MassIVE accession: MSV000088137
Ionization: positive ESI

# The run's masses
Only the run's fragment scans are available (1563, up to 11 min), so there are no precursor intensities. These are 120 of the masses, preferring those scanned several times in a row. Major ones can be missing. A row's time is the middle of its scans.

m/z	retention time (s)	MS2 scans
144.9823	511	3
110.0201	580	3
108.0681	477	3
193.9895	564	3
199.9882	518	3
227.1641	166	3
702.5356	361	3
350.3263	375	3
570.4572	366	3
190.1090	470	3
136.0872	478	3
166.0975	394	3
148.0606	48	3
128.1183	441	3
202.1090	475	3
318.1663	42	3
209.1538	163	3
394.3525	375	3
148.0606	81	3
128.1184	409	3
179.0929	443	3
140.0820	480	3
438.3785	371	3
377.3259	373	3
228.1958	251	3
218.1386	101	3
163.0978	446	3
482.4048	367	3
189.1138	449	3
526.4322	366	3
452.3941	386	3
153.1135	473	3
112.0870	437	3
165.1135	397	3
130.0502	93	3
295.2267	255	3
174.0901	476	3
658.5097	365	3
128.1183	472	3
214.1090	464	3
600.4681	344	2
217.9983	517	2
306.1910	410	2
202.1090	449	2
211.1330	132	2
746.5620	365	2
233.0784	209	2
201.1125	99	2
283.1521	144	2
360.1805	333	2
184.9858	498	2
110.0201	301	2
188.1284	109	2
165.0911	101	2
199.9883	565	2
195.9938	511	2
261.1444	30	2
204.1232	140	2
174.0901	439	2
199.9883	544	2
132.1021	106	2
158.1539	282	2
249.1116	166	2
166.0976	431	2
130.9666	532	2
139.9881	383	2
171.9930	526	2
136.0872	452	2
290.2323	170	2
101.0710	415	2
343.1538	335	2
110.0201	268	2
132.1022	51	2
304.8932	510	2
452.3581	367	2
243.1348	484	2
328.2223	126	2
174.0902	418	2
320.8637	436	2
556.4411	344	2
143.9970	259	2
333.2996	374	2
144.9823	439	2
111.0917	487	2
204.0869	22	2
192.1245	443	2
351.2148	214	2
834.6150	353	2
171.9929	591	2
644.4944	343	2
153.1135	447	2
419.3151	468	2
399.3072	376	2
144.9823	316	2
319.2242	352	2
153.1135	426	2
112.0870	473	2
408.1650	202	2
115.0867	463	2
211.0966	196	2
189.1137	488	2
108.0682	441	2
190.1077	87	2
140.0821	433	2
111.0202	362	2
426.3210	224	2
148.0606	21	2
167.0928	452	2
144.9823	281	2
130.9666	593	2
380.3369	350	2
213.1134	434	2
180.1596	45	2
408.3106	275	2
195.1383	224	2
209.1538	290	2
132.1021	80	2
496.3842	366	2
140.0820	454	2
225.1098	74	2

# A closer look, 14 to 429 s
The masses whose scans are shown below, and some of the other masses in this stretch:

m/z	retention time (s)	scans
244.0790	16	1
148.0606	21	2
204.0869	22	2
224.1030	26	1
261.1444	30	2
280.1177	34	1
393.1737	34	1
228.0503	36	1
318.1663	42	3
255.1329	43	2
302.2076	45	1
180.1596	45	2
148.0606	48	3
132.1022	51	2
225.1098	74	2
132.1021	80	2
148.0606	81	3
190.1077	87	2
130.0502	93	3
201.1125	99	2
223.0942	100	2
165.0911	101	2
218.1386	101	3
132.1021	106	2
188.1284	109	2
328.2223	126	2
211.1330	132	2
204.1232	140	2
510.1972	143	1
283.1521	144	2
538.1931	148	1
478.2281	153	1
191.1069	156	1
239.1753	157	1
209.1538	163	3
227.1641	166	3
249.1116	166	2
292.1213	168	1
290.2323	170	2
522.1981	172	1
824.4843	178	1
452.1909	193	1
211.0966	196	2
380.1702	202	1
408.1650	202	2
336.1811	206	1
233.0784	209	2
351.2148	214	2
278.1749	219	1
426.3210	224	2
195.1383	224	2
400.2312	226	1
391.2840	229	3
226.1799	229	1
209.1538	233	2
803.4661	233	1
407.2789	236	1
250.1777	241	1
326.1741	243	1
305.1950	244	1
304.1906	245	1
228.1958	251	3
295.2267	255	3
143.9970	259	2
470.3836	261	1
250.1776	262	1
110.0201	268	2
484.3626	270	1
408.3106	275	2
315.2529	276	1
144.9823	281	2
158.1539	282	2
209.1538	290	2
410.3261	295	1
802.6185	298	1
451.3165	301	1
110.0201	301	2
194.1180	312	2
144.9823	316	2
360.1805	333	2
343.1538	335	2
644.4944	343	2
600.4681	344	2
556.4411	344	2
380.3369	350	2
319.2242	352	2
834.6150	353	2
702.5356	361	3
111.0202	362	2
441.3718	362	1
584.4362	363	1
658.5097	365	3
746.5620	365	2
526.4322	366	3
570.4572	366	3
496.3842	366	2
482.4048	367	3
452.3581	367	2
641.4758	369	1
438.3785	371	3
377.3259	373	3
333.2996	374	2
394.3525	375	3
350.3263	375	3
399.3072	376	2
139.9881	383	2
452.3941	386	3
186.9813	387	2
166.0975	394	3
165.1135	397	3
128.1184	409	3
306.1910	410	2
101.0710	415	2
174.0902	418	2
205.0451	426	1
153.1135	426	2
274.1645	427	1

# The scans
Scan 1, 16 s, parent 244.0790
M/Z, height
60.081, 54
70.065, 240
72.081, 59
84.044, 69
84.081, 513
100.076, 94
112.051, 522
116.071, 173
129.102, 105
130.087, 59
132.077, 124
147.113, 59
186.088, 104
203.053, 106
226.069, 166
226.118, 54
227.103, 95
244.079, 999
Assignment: Ion C8H15NNaO6+, likely [M+Na]+ of C8H15NO6; structure open. This scan alone may not settle the call.
Assigned peaks: 244.079 = C8H15NNaO6+ (precursor) | 226.069 = C8H13NNaO5+ (H2O lost) | 203.053 = C6H12NaO6+ (C2H3N lost) | 130.087 = C6H12NO2+ | 116.071 = C5H10NO2+ | 100.076 = C5H10NO+ | 84.081 = C5H10N+ | 84.044 = C4H6NO+ | 72.081 = C4H10N+ | 70.065 = C4H8N+ | 60.081 = C3H10N+
Candidates for C8H15NO6 [M+Na]+, with the chance of each: N-acetylglucosamine, CC(=O)NC1C(O)OC(CO)C(O)C1O 0.20 | CN(C=O)C1C(O)OC(CO)C(O)C1O 0.11 | N-Acetyl-D-Mannosamine, CC(=O)NC(C=O)C(O)C(O)C(O)CO 0.07 | something else 0.62

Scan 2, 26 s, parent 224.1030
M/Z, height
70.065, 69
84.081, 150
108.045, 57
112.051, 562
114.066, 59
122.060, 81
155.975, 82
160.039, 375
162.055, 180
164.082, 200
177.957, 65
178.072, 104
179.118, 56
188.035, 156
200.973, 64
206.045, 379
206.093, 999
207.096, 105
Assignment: Ion formula probably C10H14N3O3+.
Assigned peaks: 206.093 = C10H12N3O2+ (H2O lost) | 164.082 = C8H10N3O+ (C2H4O2 lost) | 162.055 = C9H8NO2+ (CH6N2O lost) | 160.039 = C9H6NO2+ | 122.060 = C7H8NO+ | 114.066 = C4H8N3O+ | 112.051 = C4H6N3O+ | 108.045 = C6H6NO+ | 84.081 = C5H10N+ | 70.065 = C4H8N+

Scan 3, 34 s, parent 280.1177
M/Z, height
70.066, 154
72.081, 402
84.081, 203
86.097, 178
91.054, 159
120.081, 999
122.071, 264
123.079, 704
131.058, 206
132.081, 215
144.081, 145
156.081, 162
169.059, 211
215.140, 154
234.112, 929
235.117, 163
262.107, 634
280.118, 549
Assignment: Ion formula probably C14H18NO5+.
Assigned peaks: 280.118 = C14H18NO5+ (precursor) | 262.107 = C14H16NO4+ (H2O lost) | 234.112 = C13H16NO3+ (CH2O2 lost) | 156.081 = C11H10N+ | 144.081 = C10H10N+ | 132.081 = C9H10N+ | 120.081 = C8H10N+ | 91.054 = C7H7+ | 86.097 = C5H12N+ | 84.081 = C5H10N+ | 72.081 = C4H10N+ | 70.066 = C4H8N+

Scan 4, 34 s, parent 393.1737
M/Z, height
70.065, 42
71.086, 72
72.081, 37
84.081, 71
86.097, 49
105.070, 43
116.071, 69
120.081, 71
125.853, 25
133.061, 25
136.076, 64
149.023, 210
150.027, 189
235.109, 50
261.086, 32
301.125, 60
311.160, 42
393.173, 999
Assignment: Small ions: 136.076 C8H10NO+, 120.081 C8H10N+, 116.071 C5H10NO2+, 105.070 C8H9+, 86.097 C5H12N+, 84.081 C5H10N+, 72.081 C4H10N+, 71.086 C5H11+, 70.065 C4H8N+. Formula: undetermined. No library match.

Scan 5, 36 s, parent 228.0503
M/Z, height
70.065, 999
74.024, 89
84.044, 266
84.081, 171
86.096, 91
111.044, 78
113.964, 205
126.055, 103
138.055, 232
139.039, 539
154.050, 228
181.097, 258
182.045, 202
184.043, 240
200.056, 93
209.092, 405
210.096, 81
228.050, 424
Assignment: Ion formula C9H10NO6+; adduct and structure open.

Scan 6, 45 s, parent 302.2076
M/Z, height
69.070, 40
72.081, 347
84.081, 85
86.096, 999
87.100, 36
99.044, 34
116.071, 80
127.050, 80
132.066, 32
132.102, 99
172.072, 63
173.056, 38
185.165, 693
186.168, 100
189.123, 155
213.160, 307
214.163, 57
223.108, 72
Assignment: [M+H]+ of C14H27N3O4; a weak lead is Ile-Val-Ala, CCC(C)C(N)C(=O)NC(C(=O)NC(C)C(=O)O)C(C)C or something close to it.
Assigned peaks: 213.160 = C11H21N2O2+ (C3H7NO2 lost) | 189.123 = C8H17N2O3+ | 185.165 = C10H21N2O+ | 172.072 = C6H10N3O3+ | 132.102 = C6H14NO2+ | 127.050 = C5H7N2O2+ | 116.071 = C5H10NO2+ | 86.096 = C5H12N+ | 84.081 = C5H10N+ | 72.081 = C4H10N+ | 69.070 = C5H9+
Candidates for C14H27N3O4 [M+H]+, with the chance of each: Ile-Val-Ala, CCC(C)C(N)C(=O)NC(C(=O)NC(C)C(=O)O)C(C)C 0.24 | Val-Ile-Ala, CCC(C)C(NC(=O)C(N)C(C)C)C(=O)NC(C)C(=O)O 0.04 | Leu-Val-Ala, CC(C)CC(N)C(=O)NC(C(=O)NC(C)C(=O)O)C(C)C 0.03 | something else 0.69

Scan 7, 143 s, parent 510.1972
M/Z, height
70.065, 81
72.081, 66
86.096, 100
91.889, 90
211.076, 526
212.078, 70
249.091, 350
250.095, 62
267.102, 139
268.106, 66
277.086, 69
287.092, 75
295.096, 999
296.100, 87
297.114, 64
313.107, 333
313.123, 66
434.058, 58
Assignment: Ion C24H32NO11+, likely [M+NH4]+ of C24H28O11; structure open.
Assigned peaks: 313.123 = C22H17O2+ | 313.107 = C18H17O5+ | 287.092 = C16H15O5+ | 277.086 = C18H13O3+ | 267.102 = C17H15O3+ | 249.091 = C17H13O2+ | 211.076 = C14H11O2+

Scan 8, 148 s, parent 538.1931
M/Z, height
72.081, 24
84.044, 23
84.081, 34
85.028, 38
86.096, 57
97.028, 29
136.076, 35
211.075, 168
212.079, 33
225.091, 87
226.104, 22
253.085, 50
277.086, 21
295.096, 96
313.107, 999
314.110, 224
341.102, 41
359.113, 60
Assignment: Small ions: 86.096 C5H12N+. Formula: undetermined. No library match.

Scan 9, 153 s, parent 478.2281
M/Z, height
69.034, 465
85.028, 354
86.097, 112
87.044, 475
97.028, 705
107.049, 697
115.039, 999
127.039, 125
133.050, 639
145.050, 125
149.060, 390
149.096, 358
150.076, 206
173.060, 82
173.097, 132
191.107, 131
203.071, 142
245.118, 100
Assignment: Ion formula C21H36NO11+; adduct and structure open.
Assigned peaks: 245.118 = C15H17O3+ | 203.071 = C12H11O3+ | 191.107 = C12H15O2+ | 173.097 = C12H13O+ | 173.060 = C11H9O2+ | 150.076 = C5H12NO4+ | 149.096 = C10H13O+ | 149.060 = C9H9O2+ | 145.050 = C6H9O4+ | 133.050 = C5H9O4+ | 127.039 = C6H7O3+ | 115.039 = C5H7O3+ | 107.049 = C7H7O+ | 97.028 = C5H5O2+ | 87.044 = C4H7O2+ | 85.028 = C4H5O2+ | 69.034 = C4H5O+

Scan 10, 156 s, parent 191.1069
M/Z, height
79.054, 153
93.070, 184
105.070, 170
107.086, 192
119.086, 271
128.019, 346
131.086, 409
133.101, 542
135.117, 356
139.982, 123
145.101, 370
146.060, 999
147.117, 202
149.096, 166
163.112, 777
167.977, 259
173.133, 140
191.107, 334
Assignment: Ion formula probably C12H15O2+.
Assigned peaks: 191.107 = C12H15O2+ (precursor) | 163.112 = C11H15O+ (CO lost) | 149.096 = C10H13O+ (C2H2O lost) | 147.117 = C11H15+ (CO2 lost) | 145.101 = C11H13+ (CH2O2 lost) | 135.117 = C10H15+ (C2O2 lost) | 133.101 = C10H13+ (C2H2O2 lost) | 131.086 = C10H11+ (C2H4O2 lost) | 119.086 = C9H11+ (C3H4O2 lost) | 107.086 = C8H11+ (C4H4O2 lost) | 105.070 = C8H9+ (C4H6O2 lost) | 93.070 = C7H9+ (C5H6O2 lost) | 79.054 = C6H7+

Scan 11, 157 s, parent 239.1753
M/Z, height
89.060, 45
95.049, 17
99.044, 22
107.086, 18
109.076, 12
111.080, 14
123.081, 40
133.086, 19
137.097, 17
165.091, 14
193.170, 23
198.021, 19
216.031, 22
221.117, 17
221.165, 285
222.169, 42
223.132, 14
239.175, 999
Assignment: Ion C13H23N2O2+, likely [M+H]+ of C13H22N2O2; structure open.
Assigned peaks: 239.175 = C13H23N2O2+ (precursor) | 221.165 = C13H21N2O+ (H2O lost) | 193.170 = C12H21N2+ (CH2O2 lost) | 165.091 = C10H13O2+ (C3H10N2 lost) | 137.097 = C9H13O+ | 123.081 = C8H11O+ | 111.080 = C7H11O+ | 109.076 = C6H9N2+ | 107.086 = C8H11+ | 99.044 = C5H7O2+ | 95.049 = C6H7O+

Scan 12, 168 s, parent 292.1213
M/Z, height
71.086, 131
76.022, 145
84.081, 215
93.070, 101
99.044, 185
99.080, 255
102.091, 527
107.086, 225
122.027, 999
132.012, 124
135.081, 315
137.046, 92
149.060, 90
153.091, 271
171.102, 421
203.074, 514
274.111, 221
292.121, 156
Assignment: Ion C12H22NO5S+, likely [M+H]+ of C12H21NO5S; structure open.
Assigned peaks: 292.121 = C12H22NO5S+ (precursor) | 274.111 = C12H20NO4S+ (H2O lost) | 203.074 = C9H15O3S+ (C3H7NO2 lost) | 171.102 = C9H15O3+ | 153.091 = C9H13O2+ | 149.060 = C9H9O2+ | 135.081 = C9H11O+ | 132.012 = C4H6NO2S+ | 122.027 = C3H8NO2S+ | 107.086 = C8H11+ | 102.091 = C5H12NO+ | 99.080 = C6H11O+ | 99.044 = C5H7O2+ | 93.070 = C7H9+ | 84.081 = C5H10N+ | 76.022 = C2H6NS+ | 71.086 = C5H11+

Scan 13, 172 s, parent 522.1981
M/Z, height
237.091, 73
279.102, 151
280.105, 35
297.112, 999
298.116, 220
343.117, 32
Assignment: Ion formula probably C25H32NO11+.
Assigned peaks: 297.112 = C18H17O4+ | 279.102 = C18H15O3+ | 237.091 = C16H13O2+

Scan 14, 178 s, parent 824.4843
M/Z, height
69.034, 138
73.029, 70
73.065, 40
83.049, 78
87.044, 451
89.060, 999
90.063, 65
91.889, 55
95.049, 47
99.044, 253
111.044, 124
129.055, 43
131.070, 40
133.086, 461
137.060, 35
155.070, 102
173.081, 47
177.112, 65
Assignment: Ion formula probably C36H74NO19+.
Assigned peaks: 177.112 = C8H17O4+ | 173.081 = C8H13O4+ | 155.070 = C8H11O3+ | 133.086 = C6H13O3+ | 129.055 = C6H9O3+ | 111.044 = C6H7O2+ | 99.044 = C5H7O2+ | 95.049 = C6H7O+ | 89.060 = C4H9O2+ | 87.044 = C4H7O2+ | 83.049 = C5H7O+ | 73.065 = C4H9O+ | 73.029 = C3H5O2+ | 69.034 = C4H5O+
Candidates for C36H70O19 [M+NH4]+, with the chance of each: OCCOCCOCCOCCOCCOCCOCCOCCOC1COC2C(OCCOCCOCCOCCOCCOCCOCCO)COC12 (in silico) 0.09 | OCCOCCOCCOCCOCCOCCOCCOCCOCCOC1COC2C(OCCOCCOCCOCCOCCOCCO)COC12 (in silico) 0.03 | something else 0.88

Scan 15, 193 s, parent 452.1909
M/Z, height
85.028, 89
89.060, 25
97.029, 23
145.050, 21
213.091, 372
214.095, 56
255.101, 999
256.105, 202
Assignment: Ion formula probably C22H30NO9+. This ion alone may not settle the call.
Assigned peaks: 255.101 = C16H15O3+ | 213.091 = C14H13O2+ | 85.028 = C4H5O2+

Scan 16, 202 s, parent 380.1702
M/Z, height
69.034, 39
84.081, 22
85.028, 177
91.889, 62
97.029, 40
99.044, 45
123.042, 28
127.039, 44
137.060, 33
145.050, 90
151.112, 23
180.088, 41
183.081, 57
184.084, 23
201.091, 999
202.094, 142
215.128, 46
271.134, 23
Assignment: Ion C19H26NO7+, likely [M+NH4]+ of C19H22O7; structure open.
Assigned peaks: 215.128 = C11H19O4+ | 201.091 = C13H13O2+ | 183.081 = C13H11O+ | 180.088 = C6H14NO5+ | 145.050 = C6H9O4+ | 127.039 = C6H7O3+ | 99.044 = C5H7O2+ | 85.028 = C4H5O2+
Candidates for C19H22O7 [M+NH4]+, with the chance of each: COc1ccc(-c2ccc(OC3OC(CO)C(O)C(O)C3O)cc2)cc1 0.09 | COc1cccc(-c2ccc(OC3OC(CO)C(O)C(O)C3O)cc2)c1 0.05 | COc1ccccc1-c1ccc(OC2OC(CO)C(O)C(O)C2O)cc1 0.05 | something else 0.81

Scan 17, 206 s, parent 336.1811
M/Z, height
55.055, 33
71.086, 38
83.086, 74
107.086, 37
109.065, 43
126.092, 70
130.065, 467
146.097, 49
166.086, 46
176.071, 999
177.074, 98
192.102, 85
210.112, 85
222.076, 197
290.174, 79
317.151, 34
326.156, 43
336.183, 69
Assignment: Ion C18H26NO5+, likely [M+H]+ of C18H25NO5; structure open. Class: Carboxylic acids and derivatives.
Assigned peaks: 336.183 = C18H26NO5+ (precursor) | 290.174 = C17H24NO3+ (CH2O2 lost) | 222.076 = C11H12NO4+ | 210.112 = C11H16NO3+ | 192.102 = C11H14NO2+ | 176.071 = C10H10NO2+ | 166.086 = C9H12NO2+ | 146.097 = C10H12N+ | 130.065 = C9H8N+ | 126.092 = C7H12NO+ | 109.065 = C7H9O+ | 83.086 = C6H11+
Candidates for C18H25NO5 [M+H]+, with the chance of each: CCCCCC(=O)CC(NC(Cc1ccccc1)C(=O)O)C(=O)O (in silico) 0.17 | something else 0.83

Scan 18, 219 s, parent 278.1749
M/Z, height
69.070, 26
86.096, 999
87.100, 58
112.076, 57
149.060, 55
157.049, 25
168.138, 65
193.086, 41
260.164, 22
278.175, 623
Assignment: Ion formula C16H24NO3+; adduct and structure open. Class: Piperidines.
Assigned peaks: 278.175 = C16H24NO3+ (precursor) | 193.086 = C11H13O3+ (C5H11N lost) | 168.138 = C10H18NO+ | 149.060 = C9H9O2+ | 112.076 = C6H10NO+ | 86.096 = C5H12N+

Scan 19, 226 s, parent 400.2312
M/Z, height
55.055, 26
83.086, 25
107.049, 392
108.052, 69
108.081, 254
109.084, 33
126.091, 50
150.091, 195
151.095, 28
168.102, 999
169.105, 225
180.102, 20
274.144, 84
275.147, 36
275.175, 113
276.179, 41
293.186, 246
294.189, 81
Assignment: Ion C23H31N2O4+, likely [M+H]+ of C23H30N2O4; structure open. What was isolated is the M+1 isotope of that ion.

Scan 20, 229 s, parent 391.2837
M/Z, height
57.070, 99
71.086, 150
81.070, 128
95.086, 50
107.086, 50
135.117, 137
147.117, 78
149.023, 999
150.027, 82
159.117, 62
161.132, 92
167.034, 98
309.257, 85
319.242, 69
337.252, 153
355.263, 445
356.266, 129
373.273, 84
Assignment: Ion formula C24H39O4+; adduct and structure open.
Assigned peaks: 373.273 = C24H37O3+ (H2O lost) | 355.263 = C24H35O2+ (2 H2O lost) | 337.252 = C24H33O+ (3 H2O lost) | 319.242 = C24H31+ | 309.257 = C23H33+ | 167.034 = C8H7O4+ | 161.132 = C12H17+ | 159.117 = C12H15+ | 149.023 = C8H5O3+ | 147.117 = C11H15+ | 135.117 = C10H15+ | 107.086 = C8H11+ | 95.086 = C7H11+ | 81.070 = C6H9+ | 71.086 = C5H11+ | 57.070 = C4H9+

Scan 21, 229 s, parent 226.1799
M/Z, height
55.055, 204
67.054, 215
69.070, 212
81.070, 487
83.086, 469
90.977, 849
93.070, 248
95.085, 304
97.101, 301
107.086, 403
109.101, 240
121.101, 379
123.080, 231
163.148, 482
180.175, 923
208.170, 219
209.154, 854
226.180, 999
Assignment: Ion formula C13H24NO2+; adduct and structure open.
Assigned peaks: 226.180 = C13H24NO2+ (precursor) | 209.154 = C13H21O2+ (NH3 lost) | 208.170 = C13H22NO+ (H2O lost) | 180.175 = C12H22N+ (CH2O2 lost) | 163.148 = C12H19+ (CH5NO2 lost) | 123.080 = C8H11O+ | 121.101 = C9H13+ | 109.101 = C8H13+ | 107.086 = C8H11+ | 97.101 = C7H13+ | 95.085 = C7H11+ | 93.070 = C7H9+ | 83.086 = C6H11+ | 81.070 = C6H9+ | 69.070 = C5H9+ | 67.054 = C5H7+ | 55.055 = C4H7+

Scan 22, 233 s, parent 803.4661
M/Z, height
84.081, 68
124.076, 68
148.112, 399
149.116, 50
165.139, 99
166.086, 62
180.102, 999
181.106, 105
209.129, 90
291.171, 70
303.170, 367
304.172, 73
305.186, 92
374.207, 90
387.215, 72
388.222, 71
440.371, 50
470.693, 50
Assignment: Small ions: 165.139 C10H17N2+, 148.112 C10H14N+, 124.076 C7H10NO+, 84.081 C5H10N+. Formula: undetermined. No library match.

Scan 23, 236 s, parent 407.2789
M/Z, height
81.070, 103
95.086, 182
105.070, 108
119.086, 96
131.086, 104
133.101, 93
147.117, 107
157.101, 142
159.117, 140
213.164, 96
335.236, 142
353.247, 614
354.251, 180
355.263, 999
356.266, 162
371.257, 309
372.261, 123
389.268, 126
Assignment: Ion formula C24H39O5+; adduct and structure open. Class: Steroids and steroid derivatives.
Assigned peaks: 389.268 = C24H37O4+ (H2O lost) | 371.257 = C24H35O3+ (2 H2O lost) | 353.247 = C24H33O2+ (3 H2O lost) | 335.236 = C24H31O+ | 213.164 = C16H21+ | 159.117 = C12H15+ | 157.101 = C12H13+ | 147.117 = C11H15+ | 133.101 = C10H13+ | 131.086 = C10H11+ | 119.086 = C9H11+ | 105.070 = C8H9+ | 95.086 = C7H11+ | 81.070 = C6H9+

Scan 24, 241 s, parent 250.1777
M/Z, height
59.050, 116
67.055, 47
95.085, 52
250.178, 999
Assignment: Ion formula C13H25NNaO2+; adduct and structure open. This ion alone may not settle the call.
Assigned peaks: 250.178 = C13H25NNaO2+ (precursor) | 95.085 = C7H11+ | 67.055 = C5H7+ | 59.050 = C3H7O+

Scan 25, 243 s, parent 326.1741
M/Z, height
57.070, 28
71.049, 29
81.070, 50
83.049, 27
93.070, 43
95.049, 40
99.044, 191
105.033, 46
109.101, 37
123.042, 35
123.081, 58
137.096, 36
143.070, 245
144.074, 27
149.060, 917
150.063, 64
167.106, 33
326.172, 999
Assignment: Small ions: 143.070 C7H11O3+, 123.081 C8H11O+, 99.044 C5H7O2+, 81.070 C6H9+. Candidate ion formulas, none certain: C20H24NO3+, score 0.33; C12H28N3O5S+, score 0.11. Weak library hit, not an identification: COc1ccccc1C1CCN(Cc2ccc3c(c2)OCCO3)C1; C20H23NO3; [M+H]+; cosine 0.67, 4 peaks.

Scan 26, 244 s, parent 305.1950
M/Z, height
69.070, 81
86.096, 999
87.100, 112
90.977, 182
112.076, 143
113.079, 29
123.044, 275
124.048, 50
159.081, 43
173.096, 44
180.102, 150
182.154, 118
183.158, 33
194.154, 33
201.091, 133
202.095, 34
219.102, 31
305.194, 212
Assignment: Small ions: 112.076 C6H10NO+, 86.096 C5H12N+, 69.070 C5H9+. Formula: undetermined. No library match.

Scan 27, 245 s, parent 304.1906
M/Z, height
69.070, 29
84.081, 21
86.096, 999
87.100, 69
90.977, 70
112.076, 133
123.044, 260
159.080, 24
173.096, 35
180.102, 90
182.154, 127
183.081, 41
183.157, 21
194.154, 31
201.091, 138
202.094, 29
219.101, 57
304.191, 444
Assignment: Ion formula C18H26NO3+; adduct and structure open.
Assigned peaks: 304.191 = C18H26NO3+ (precursor) | 219.101 = C13H15O3+ (C5H11N lost) | 201.091 = C13H13O2+ | 182.154 = C11H20NO+ | 180.102 = C10H14NO2+ | 123.044 = C7H7O2+ | 112.076 = C6H10NO+ | 86.096 = C5H12N+

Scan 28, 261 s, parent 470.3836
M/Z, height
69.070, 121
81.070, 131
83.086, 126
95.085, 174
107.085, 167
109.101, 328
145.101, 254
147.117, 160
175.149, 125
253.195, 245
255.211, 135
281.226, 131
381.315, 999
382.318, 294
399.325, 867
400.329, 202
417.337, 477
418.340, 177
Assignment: [M+NH4]+ of C27H48O5; a weak lead is 5beta-Bufol, CC(CCCC(C)(O)CO)C1CCC2C3C(O)CC4CC(O)CCC4(C)C3CC(O)C12C or something close to it.
Assigned peaks: 417.337 = C27H45O3+ (2 H2O + NH3 lost) | 399.325 = C27H43O2+ | 381.315 = C27H41O+ | 255.211 = C19H27+ | 253.195 = C19H25+ | 175.149 = C13H19+ | 147.117 = C11H15+ | 145.101 = C11H13+ | 109.101 = C8H13+ | 107.085 = C8H11+ | 95.085 = C7H11+ | 83.086 = C6H11+ | 81.070 = C6H9+ | 69.070 = C5H9+
Candidates for C27H48O5 [M+NH4]+, with the chance of each: 5beta-Bufol, CC(CCCC(C)(O)CO)C1CCC2C3C(O)CC4CC(O)CCC4(C)C3CC(O)C12C 0.15 | Latimerol, CC(CCCC(CO)CO)C1CCC2C3C(O)CC4CC(O)CCC4(C)C3CC(O)C12C 0.08 | something else 0.77

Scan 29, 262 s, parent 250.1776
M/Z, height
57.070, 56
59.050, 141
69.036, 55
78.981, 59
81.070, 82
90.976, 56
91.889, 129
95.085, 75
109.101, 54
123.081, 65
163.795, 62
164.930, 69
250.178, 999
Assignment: Ion formula C13H25NNaO2+; adduct and structure open. This ion alone may not settle the call.
Assigned peaks: 250.178 = C13H25NNaO2+ (precursor) | 123.081 = C8H11O+ | 109.101 = C8H13+ | 95.085 = C7H11+ | 81.070 = C6H9+ | 59.050 = C3H7O+ | 57.070 = C4H9+

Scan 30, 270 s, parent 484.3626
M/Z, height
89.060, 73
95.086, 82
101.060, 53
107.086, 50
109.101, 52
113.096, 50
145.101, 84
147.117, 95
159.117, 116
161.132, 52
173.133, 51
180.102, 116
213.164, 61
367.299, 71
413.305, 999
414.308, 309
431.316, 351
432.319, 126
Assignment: Ion C27H50NO6+, likely [M+NH4]+ of C27H46O6; structure open.
Assigned peaks: 431.316 = C27H43O4+ (2 H2O + NH3 lost) | 413.305 = C27H41O3+ | 367.299 = C26H39O+ | 213.164 = C16H21+ | 180.102 = C10H14NO2+ | 173.133 = C13H17+ | 161.132 = C12H17+ | 159.117 = C12H15+ | 147.117 = C11H15+ | 145.101 = C11H13+ | 113.096 = C7H13O+ | 109.101 = C8H13+ | 107.086 = C8H11+ | 101.060 = C5H9O2+ | 95.086 = C7H11+
Candidates for C27H46O6 [M+NH4]+, with the chance of each: CC(CCC(O)C(C)C(=O)O)C1CCC2C3C(O)CC4CC(O)CCC4(C)C3CC(O)C12C 0.13 | CC(CCCC(C)(O)C(=O)O)C1CCC2C3C(O)CC4CC(O)CCC4(C)C3CC(O)C12C 0.11 | CC(CCC(O)C(C)C(=O)O)C1C(O)CC2C3C(O)CC4CC(O)CCC4(C)C3CCC21C 0.03 | something else 0.73

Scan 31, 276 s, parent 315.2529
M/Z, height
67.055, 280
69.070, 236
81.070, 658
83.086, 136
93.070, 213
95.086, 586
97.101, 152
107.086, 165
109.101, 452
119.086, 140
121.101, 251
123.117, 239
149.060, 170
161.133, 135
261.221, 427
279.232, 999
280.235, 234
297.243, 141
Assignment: Ion C18H35O4+, likely [M+H]+ of C18H34O4; structure open.
Assigned peaks: 297.243 = C18H33O3+ (H2O lost) | 279.232 = C18H31O2+ (2 H2O lost) | 261.221 = C18H29O+ (3 H2O lost) | 161.133 = C12H17+ | 123.117 = C9H15+ | 121.101 = C9H13+ | 119.086 = C9H11+ | 109.101 = C8H13+ | 107.086 = C8H11+ | 97.101 = C7H13+ | 95.086 = C7H11+ | 93.070 = C7H9+ | 83.086 = C6H11+ | 81.070 = C6H9+ | 69.070 = C5H9+ | 67.055 = C5H7+
Candidates for C18H34O4 [M+H]+, with the chance of each: 18-hydroxy-(9,10)-epoxy-octadecanoate, O=C(O)CCCCCCCC1OC1CCCCCCCCO 0.10 | something else 0.90

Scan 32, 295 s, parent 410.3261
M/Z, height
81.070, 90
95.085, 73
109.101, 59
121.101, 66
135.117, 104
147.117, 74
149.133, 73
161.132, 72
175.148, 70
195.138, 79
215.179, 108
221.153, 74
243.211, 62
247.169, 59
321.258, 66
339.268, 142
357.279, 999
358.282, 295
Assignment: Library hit: Deoxycholic acid; C24H40O4; [M+NH4]+; CC(CCC(=O)O)C1CCC2C3CCC4CC(O)CCC4(C)C3CC(O)C12C. The isomer ChenoDeoxyCholic acid (CC(CCC(=O)O)C1CCC2C3C(O)CC4CC(O)CCC4(C)C3CCC12C) fits about as well.
Assigned peaks: 357.279 = C24H37O2+ (2 H2O + NH3 lost) | 339.268 = C24H35O+ | 321.258 = C24H33+ | 221.153 = C14H21O2+ | 215.179 = C16H23+ | 195.138 = C12H19O2+ | 175.148 = C13H19+ | 161.132 = C12H17+ | 149.133 = C11H17+ | 147.117 = C11H15+ | 135.117 = C10H15+ | 121.101 = C9H13+ | 109.101 = C8H13+ | 95.085 = C7H11+ | 81.070 = C6H9+

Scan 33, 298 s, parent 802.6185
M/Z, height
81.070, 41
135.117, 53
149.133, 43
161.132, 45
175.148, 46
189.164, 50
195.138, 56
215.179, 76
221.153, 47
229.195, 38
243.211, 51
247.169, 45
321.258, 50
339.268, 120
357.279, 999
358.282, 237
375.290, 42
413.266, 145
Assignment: Elutes with scan 32, and together they fit one molecule, C24H40O4, as [M+NH4]+ there and [2M+NH4]+ here. So this ion is probably C48H84NO8+.
Assigned peaks: 375.290 = C24H39O3+ | 357.279 = C24H37O2+ | 339.268 = C24H35O+ | 321.258 = C24H33+ | 247.169 = C16H23O2+ | 243.211 = C18H27+ | 221.153 = C14H21O2+ | 215.179 = C16H23+ | 195.138 = C12H19O2+ | 189.164 = C14H21+ | 175.148 = C13H19+ | 161.132 = C12H17+ | 149.133 = C11H17+ | 135.117 = C10H15+ | 81.070 = C6H9+

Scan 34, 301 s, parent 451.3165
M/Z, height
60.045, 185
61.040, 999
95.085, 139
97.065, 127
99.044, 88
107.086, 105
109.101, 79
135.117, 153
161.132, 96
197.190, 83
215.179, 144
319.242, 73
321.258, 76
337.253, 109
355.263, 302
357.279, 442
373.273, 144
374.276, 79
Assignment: Candidate ion formulas, none certain: C25H43N2O5+, score 0.84. Assuming C25H43N2O5+: assigned product ions: 373.273 C24H37O3+, 357.279 C24H37O2+, 355.263 C24H35O2+, 337.253 C24H33O+, 321.258 C24H33+, 319.242 C24H31+, 215.179 C16H23+, 197.190 C13H25O+, 161.132 C12H17+, 135.117 C10H15+, 109.101 C8H13+, 107.086 C8H11+, 99.044 C5H7O2+, 97.065 C6H9O+, 95.085 C7H11+, 60.045 C2H6NO+. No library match.

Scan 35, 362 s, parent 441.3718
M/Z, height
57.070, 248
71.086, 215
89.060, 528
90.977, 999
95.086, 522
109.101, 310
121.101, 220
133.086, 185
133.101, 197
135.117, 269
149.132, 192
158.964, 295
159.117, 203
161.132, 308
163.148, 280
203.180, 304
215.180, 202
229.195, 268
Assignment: Ion formula C30H49O2+; adduct and structure open.
Assigned peaks: 229.195 = C17H25+ | 215.180 = C16H23+ | 203.180 = C15H23+ | 163.148 = C12H19+ | 161.132 = C12H17+ | 159.117 = C12H15+ | 149.132 = C11H17+ | 135.117 = C10H15+ | 133.101 = C10H13+ | 121.101 = C9H13+ | 109.101 = C8H13+ | 95.086 = C7H11+ | 71.086 = C5H11+ | 57.070 = C4H9+

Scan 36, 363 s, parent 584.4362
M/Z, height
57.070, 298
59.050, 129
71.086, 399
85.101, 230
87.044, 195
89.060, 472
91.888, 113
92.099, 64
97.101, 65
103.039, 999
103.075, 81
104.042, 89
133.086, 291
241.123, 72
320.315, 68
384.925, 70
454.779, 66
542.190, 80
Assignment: [M+NH4]+ of C29H58O10; a weak lead is CCCCCCCCCCCCCOCCOCCOCCOCCOCCOCCOCCOCC(=O)O or something close to it.
Assigned peaks: 241.123 = C16H17O2+ | 133.086 = C6H13O3+ | 103.075 = C5H11O2+ | 103.039 = C4H7O3+ | 97.101 = C7H13+ | 89.060 = C4H9O2+ | 87.044 = C4H7O2+ | 85.101 = C6H13+ | 71.086 = C5H11+ | 59.050 = C3H7O+ | 57.070 = C4H9+
Candidates for C29H58O10 [M+NH4]+, with the chance of each: CCCCCCCCCCCCCOCCOCCOCCOCCOCCOCCOCCOCC(=O)O 0.41 | CCCCCCCCCCCCOCCOCCOCCOCCOCCOCCOCCOCC(=O)OC 0.05 | CCCCCCCCCOCCOCCOCCOCCOCCOCCOCCOCC(=O)OC(C)(C)C (in silico) 0.04 | something else 0.50

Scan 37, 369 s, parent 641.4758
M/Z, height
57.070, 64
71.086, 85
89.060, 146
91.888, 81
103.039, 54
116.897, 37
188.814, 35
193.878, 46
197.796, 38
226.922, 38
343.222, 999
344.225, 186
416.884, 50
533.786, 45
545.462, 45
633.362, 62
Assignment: Small ions: 103.039 C4H7O3+, 89.060 C4H9O2+, 71.086 C5H11+, 57.070 C4H9+. Formula: undetermined. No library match.

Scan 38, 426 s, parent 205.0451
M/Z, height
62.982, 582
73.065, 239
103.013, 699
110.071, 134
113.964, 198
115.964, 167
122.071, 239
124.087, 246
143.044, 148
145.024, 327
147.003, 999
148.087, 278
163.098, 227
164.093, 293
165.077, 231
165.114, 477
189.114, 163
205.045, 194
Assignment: Mass differences fit C2H4O2 to 145.024. Formula: undetermined. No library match.

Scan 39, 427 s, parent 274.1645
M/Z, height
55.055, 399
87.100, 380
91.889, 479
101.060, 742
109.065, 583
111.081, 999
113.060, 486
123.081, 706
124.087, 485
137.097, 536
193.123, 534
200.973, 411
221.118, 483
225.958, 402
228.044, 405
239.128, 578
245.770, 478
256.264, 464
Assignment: Ion formula probably C13H24NO5+.
Assigned peaks: 239.128 = C13H19O4+ (H2O + NH3 lost) | 221.118 = C13H17O3+ (2 H2O + NH3 lost) | 193.123 = C12H17O2+ | 137.097 = C9H13O+ | 123.081 = C8H11O+ | 113.060 = C6H9O2+ | 111.081 = C7H11O+ | 109.065 = C7H9O+ | 101.060 = C5H9O2+ | 55.055 = C4H7+

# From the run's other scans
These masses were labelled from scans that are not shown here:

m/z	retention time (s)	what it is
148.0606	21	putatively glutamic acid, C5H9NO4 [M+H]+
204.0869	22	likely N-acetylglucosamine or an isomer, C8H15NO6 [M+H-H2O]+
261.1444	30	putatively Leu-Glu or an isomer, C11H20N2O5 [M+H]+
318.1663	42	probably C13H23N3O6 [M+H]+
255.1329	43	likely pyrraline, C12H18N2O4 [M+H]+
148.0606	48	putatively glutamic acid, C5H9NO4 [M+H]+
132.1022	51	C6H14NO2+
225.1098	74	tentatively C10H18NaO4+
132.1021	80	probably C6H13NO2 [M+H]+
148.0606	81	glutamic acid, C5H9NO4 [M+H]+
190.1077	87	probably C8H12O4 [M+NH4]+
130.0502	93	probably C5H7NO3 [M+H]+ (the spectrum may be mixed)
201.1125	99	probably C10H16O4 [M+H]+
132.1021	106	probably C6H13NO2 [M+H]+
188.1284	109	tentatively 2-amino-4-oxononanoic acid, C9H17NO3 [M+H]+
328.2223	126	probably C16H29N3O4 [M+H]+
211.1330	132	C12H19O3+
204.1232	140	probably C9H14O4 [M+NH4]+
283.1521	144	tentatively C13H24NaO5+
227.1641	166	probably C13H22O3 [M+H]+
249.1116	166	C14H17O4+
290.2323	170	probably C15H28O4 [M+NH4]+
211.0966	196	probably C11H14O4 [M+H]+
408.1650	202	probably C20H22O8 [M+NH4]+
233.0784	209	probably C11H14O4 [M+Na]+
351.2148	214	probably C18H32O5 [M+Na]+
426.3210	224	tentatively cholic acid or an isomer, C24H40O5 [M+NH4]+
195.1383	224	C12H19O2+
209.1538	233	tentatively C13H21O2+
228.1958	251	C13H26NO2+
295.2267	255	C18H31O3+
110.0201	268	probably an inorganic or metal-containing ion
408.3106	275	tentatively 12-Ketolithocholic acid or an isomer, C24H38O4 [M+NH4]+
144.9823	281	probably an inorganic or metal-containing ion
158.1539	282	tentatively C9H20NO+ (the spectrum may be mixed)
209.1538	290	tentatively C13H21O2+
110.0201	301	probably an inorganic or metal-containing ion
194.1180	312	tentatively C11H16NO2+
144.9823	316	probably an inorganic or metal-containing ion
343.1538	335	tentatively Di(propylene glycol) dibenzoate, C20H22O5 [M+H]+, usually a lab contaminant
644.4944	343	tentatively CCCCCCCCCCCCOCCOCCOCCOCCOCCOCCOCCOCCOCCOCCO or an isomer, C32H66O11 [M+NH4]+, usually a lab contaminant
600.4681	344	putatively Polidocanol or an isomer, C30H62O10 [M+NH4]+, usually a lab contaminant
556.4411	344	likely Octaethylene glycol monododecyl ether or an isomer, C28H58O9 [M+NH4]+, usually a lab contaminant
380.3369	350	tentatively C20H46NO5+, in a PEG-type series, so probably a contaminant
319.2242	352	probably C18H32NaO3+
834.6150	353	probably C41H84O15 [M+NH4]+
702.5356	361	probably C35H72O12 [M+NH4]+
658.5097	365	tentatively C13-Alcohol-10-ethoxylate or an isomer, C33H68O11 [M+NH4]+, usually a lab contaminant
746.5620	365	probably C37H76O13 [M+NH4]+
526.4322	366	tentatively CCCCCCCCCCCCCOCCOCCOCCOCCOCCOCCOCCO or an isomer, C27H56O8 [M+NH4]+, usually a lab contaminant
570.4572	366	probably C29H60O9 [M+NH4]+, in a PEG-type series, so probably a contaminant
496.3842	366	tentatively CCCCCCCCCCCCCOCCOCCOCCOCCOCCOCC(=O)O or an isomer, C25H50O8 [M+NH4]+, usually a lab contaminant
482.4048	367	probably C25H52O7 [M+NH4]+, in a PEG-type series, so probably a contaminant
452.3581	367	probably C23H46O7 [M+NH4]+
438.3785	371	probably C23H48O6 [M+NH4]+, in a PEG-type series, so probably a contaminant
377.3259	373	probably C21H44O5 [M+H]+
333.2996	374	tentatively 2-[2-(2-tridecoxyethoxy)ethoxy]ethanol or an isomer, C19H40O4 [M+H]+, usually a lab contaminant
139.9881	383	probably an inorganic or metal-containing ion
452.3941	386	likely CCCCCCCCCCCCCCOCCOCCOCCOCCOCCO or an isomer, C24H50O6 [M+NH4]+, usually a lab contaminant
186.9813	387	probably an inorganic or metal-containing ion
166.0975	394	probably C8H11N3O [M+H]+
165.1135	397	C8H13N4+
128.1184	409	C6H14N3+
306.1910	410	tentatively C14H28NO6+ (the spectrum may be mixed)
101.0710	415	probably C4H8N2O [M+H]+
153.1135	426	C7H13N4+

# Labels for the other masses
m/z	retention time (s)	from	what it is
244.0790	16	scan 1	probably C8H15NO6 [M+Na]+
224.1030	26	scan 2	tentatively C10H14N3O3+
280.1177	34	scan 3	tentatively C14H18NO5+
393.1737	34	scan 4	no label
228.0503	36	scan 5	probably C9H10NO6+
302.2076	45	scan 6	tentatively Ile-Val-Ala or an isomer, C14H27N3O4 [M+H]+
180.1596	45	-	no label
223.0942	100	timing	probably [M+Na]+ of the molecule that gives 201.1125 (C10H16O4)
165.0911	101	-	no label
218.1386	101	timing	probably [M+NH4]+ of the molecule that gives 201.1125 (C10H16O4)
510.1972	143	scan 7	probably C24H28O11 [M+NH4]+
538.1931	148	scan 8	no label
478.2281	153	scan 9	C21H36NO11+
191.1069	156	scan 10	tentatively C12H15O2+
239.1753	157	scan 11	probably C13H22N2O2 [M+H]+
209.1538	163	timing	probably [M+H-H2O]+ of the molecule that gives 227.1641 (C13H22O3)
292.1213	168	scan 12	probably C12H21NO5S [M+H]+
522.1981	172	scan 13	tentatively C25H32NO11+
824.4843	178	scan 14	tentatively C36H74NO19+, in a PEG-type series, so probably a contaminant
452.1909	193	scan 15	tentatively C22H30NO9+
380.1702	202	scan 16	probably C19H22O7 [M+NH4]+
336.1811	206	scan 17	probably C18H25NO5 [M+H]+
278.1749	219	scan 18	C16H24NO3+
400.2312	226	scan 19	perhaps an isotope peak of C23H31N2O4+
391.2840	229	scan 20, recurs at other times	C24H39O4+ (perhaps background, or a peak's tail)
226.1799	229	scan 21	C13H24NO2+
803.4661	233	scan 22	no label
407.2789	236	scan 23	C24H39O5+
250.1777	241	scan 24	probably C13H25NNaO2+
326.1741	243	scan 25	no label
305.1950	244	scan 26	no label
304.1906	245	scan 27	C18H26NO3+
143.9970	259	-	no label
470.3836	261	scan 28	tentatively 5beta-Bufol or an isomer, C27H48O5 [M+NH4]+
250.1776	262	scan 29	probably C13H25NNaO2+
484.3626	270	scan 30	probably C27H46O6 [M+NH4]+
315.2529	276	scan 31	probably C18H34O4 [M+H]+
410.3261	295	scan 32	putatively Deoxycholic acid or an isomer, C24H40O4 [M+NH4]+
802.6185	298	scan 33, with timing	probably [2M+NH4]+ of the molecule that gives 410.3261 (putatively Deoxycholic acid or an isomer)
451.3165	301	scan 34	no label
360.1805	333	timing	probably [M+NH4]+ of the molecule that gives 343.1538 (tentatively Di(propylene glycol) dibenzoate), usually a lab contaminant
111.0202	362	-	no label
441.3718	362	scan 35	C30H49O2+
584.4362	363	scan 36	tentatively CCCCCCCCCCCCCOCCOCCOCCOCCOCCOCCOCCOCC(=O)O or an isomer, C29H58O10 [M+NH4]+, usually a lab contaminant
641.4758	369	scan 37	no label
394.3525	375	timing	probably [M+NH4]+ of the molecule that gives 377.3259 (C21H44O5)
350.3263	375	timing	probably [M+NH4]+ of the molecule that gives 333.2996 (tentatively 2-[2-(2-tridecoxyethoxy)ethoxy]ethanol or an isomer), usually a lab contaminant
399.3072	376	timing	probably [M+Na]+ of the molecule that gives 377.3259 (C21H44O5)
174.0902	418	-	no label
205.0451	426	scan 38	no label
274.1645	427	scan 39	tentatively C13H24NO5+

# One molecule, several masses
- At 99 s, 3 masses probably come from one molecule, C10H16O4: 201.1125 [M+H]+, 223.0942 [M+Na]+ and 218.1386 [M+NH4]+.
- At 166 s, 2 masses probably come from one molecule, C13H22O3: 227.1641 [M+H]+ and 209.1538 [M+H-H2O]+.
- At 295 s, 2 masses probably come from one molecule, putatively Deoxycholic acid or an isomer (C24H40O4): 410.3261 [M+NH4]+ and 802.6185 [2M+NH4]+.
- At 335 s, 2 masses probably come from one molecule, tentatively Di(propylene glycol) dibenzoate (C20H22O5), usually a lab contaminant: 343.1538 [M+H]+ and 360.1805 [M+NH4]+.
- At 373 s, 3 masses probably come from one molecule, C21H44O5: 377.3259 [M+H]+, 399.3072 [M+Na]+ and 394.3525 [M+NH4]+.
- At 374 s, 2 masses probably come from one molecule, tentatively 2-[2-(2-tridecoxyethoxy)ethoxy]ethanol or an isomer (C19H40O4), usually a lab contaminant: 333.2996 [M+H]+ and 350.3263 [M+NH4]+.